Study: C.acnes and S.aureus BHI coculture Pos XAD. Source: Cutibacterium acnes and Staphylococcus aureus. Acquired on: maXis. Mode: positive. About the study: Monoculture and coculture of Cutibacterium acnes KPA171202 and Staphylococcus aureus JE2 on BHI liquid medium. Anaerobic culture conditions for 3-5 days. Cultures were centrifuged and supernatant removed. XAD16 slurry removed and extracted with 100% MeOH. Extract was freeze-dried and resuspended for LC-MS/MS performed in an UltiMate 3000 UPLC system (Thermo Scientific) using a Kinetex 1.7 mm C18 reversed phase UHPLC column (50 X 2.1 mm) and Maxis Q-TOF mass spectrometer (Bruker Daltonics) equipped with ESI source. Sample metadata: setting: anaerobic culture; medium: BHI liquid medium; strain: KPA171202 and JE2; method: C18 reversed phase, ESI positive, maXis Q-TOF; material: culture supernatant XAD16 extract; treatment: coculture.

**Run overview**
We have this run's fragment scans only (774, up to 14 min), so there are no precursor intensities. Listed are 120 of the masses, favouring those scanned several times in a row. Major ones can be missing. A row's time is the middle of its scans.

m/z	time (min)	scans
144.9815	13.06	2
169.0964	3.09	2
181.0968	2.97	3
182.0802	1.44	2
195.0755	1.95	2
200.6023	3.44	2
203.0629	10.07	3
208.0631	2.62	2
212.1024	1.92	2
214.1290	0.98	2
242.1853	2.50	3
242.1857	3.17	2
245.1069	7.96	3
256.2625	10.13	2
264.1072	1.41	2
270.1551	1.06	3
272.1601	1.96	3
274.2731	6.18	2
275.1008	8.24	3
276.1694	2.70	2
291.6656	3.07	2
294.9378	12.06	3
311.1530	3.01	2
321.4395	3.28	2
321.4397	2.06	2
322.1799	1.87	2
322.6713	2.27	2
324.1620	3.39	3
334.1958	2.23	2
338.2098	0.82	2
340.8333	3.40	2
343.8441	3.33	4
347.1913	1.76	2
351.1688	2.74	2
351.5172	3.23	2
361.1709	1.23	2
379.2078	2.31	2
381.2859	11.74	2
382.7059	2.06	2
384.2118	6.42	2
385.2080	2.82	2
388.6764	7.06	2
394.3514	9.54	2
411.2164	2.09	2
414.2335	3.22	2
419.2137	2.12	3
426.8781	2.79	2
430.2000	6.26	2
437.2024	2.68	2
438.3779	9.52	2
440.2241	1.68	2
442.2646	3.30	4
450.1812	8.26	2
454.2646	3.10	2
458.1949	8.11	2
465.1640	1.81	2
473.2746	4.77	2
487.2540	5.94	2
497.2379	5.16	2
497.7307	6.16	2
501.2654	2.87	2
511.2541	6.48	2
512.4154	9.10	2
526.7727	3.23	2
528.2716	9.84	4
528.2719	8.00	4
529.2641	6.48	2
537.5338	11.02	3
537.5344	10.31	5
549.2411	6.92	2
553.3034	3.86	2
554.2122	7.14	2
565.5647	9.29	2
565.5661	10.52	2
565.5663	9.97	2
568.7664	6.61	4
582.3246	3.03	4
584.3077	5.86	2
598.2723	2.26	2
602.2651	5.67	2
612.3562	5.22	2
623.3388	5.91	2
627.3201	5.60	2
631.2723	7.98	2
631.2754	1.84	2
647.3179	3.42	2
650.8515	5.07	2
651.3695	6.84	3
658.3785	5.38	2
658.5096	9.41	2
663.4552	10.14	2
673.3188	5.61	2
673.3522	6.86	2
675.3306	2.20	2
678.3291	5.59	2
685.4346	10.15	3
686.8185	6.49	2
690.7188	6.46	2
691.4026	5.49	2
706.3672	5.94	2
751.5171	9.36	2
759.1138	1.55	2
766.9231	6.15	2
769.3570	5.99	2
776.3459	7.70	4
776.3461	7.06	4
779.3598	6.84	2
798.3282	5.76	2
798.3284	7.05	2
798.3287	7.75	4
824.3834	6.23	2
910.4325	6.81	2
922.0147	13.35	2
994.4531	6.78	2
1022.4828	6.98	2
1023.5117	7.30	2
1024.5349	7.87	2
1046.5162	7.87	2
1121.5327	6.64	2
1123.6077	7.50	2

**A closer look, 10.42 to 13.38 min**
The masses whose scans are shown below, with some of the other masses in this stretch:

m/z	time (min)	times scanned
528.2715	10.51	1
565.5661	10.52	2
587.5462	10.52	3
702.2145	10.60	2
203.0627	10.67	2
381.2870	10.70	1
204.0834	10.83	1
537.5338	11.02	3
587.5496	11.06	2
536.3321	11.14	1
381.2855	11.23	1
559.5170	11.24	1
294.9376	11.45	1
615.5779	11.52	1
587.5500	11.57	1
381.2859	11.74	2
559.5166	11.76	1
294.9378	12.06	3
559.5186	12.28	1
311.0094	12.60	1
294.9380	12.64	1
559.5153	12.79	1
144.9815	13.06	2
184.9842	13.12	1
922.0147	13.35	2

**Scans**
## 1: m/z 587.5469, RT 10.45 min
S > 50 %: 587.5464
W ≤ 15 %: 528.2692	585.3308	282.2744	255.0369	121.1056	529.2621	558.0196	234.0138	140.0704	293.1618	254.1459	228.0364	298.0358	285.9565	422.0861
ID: Ion formula C36H72N2NaO2+; adduct and structure open. Another ion of the same compound would help confirm this.

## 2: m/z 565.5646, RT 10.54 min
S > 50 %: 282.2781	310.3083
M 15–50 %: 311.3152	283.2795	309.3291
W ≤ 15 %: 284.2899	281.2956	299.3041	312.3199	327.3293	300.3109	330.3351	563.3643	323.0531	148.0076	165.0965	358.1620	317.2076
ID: Likely N-[2-(hexadecanoylamino)ethyl]octadecanamide, CCCCCCCCCCCCCCCCCC(=O)NCCNC(=O)CCCCCCCCCCCCCCC or a close isomer (C36H72N2O2, [M+H]+).
Peak assignments:
281.2956 = C18H37N2+
282.2781 = C18H36NO+
299.3041 = C18H39N2O+
310.3083 = C20H40NO+
330.3351 = C20H44NO2+

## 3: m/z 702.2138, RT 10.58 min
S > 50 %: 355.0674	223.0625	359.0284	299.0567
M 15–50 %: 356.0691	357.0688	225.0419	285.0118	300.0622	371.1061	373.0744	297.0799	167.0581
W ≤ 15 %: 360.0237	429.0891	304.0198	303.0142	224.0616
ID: Likely siloxane background ion.

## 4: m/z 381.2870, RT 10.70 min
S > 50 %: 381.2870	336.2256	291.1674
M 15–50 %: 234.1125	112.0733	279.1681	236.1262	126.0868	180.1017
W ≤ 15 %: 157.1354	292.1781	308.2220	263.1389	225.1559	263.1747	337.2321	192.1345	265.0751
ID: Ion C20H37N4O3+, likely [M+H]+ of C20H36N4O3; structure open.
Peak assignments:
180.1017 = C10H14NO2+
192.1345 = C7H18N3O3+
263.1747 = C15H23N2O2+
279.1681 = C15H23N2O3+
292.1781 = C16H24N2O3+•
308.2220 = C18H30NO3+
336.2256 = C18H30N3O3+
381.2870 = C20H37N4O3+ precursor
Structure candidates for C20H36N4O3 [M+H]+, most likely first:
0.11 CCCCN1C(=O)C(CC(=O)NCCCN(C)C)CC(C(=O)N(C)C)=C1C
0.89 other

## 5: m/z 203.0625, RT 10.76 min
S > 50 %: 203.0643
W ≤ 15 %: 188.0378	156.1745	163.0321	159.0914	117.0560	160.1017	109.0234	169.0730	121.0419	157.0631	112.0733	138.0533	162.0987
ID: Ion formula C11H11N2S+; adduct and structure open. A better scan would help confirm this.

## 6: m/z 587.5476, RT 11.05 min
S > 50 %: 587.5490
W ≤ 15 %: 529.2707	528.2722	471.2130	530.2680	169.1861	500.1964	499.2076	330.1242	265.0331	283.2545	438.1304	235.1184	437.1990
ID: Ion formula C36H72N2NaO2+; adduct and structure open. Another ion of the same compound would help confirm this.

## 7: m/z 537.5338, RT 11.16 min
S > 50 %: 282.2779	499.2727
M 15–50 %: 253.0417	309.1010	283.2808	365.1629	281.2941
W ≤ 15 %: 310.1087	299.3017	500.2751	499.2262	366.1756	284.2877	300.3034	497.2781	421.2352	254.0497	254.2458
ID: Likely N-[2-(hexadecanoylamino)ethyl]hexadecanamide, CCCCCCCCCCCCCCCC(=O)NCCNC(=O)CCCCCCCCCCCCCCC or a close isomer (C34H68N2O2, [M+H]+).

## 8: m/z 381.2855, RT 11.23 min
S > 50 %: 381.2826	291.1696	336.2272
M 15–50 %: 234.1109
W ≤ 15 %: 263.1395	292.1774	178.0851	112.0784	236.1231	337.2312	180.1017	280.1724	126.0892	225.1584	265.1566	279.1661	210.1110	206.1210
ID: Ion C20H37N4O3+, likely [M+H]+ of C20H36N4O3; structure open.

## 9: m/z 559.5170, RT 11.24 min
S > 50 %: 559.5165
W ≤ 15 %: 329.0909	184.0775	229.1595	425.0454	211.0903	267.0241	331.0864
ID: Ion formula C34H68N2NaO2+; adduct and structure open. Another ion of the same compound would help confirm this.

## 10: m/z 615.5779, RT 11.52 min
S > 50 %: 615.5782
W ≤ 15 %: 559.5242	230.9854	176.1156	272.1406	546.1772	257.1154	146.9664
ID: Ion formula probably C38H76N2NaO2+. Another ion of the same compound would help confirm this.

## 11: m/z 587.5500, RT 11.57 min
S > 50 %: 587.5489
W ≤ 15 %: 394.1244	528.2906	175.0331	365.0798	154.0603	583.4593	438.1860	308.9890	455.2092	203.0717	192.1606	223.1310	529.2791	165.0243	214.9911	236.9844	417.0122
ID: Ion formula probably C36H72N2NaO2+. Another ion of the same compound would help confirm this.

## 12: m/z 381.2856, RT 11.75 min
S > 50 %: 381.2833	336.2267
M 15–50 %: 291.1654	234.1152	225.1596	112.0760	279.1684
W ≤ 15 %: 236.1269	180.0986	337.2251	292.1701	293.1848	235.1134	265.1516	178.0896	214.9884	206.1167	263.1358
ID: Ion C20H37N4O3+, likely [M+H]+ of C20H36N4O3; structure open.

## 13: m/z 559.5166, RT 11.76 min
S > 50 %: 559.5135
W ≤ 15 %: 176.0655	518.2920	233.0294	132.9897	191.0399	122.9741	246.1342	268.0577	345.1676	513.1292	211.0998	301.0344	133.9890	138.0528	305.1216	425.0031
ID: Ion formula probably C34H68N2NaO2+. Another ion of the same compound would help confirm this.

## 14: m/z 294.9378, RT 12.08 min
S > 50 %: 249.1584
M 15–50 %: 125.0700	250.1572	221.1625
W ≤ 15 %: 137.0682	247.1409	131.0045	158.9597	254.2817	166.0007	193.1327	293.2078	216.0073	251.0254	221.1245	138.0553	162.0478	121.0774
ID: No confident formula. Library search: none.

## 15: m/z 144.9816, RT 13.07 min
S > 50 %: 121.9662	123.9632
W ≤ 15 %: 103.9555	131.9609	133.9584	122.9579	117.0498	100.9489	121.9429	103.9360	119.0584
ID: Likely inorganic or metal-containing ion.

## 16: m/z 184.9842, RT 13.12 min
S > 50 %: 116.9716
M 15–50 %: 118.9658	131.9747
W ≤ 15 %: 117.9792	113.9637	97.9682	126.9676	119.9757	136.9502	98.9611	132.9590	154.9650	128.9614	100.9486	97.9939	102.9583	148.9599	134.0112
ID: Likely inorganic or metal-containing ion.

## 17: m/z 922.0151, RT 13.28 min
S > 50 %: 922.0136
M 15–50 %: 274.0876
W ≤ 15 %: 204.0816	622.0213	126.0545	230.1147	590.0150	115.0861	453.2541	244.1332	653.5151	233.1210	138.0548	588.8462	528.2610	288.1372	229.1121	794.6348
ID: Fragments with one fitting formula: 138.0548 C7H8NO2+, 115.0861 C5H11N2O+. No confident formula. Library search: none.

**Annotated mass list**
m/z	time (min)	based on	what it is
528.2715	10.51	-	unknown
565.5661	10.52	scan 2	likely N-[2-(hexadecanoylamino)ethyl]octadecanamide or an isomer, C36H72N2O2 [M+H]+, usually a lab contaminant
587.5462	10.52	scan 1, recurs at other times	probably C36H72N2NaO2+ (perhaps background, or a peak's tail)
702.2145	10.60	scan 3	probably a siloxane background ion
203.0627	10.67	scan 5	probably C11H11N2S+
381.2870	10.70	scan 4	probably C20H36N4O3 [M+H]+
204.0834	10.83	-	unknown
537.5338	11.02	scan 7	likely N-[2-(hexadecanoylamino)ethyl]hexadecanamide or an isomer, C34H68N2O2 [M+H]+, usually a lab contaminant
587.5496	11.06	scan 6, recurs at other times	probably C36H72N2NaO2+ (perhaps background, or a peak's tail)
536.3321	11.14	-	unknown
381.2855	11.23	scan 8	probably C20H36N4O3 [M+H]+
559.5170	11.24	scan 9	probably C34H68N2NaO2+
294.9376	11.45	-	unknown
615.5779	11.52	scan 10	tentatively C38H76N2NaO2+
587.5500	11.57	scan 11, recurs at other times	tentatively C36H72N2NaO2+ (perhaps background, or a peak's tail)
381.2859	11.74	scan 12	probably C20H36N4O3 [M+H]+
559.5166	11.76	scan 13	tentatively C34H68N2NaO2+
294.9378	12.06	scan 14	unknown
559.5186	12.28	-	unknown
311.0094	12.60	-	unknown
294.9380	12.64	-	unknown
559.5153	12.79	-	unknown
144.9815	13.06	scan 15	probably an inorganic or metal-containing ion
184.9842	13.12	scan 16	probably an inorganic or metal-containing ion
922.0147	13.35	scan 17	unknown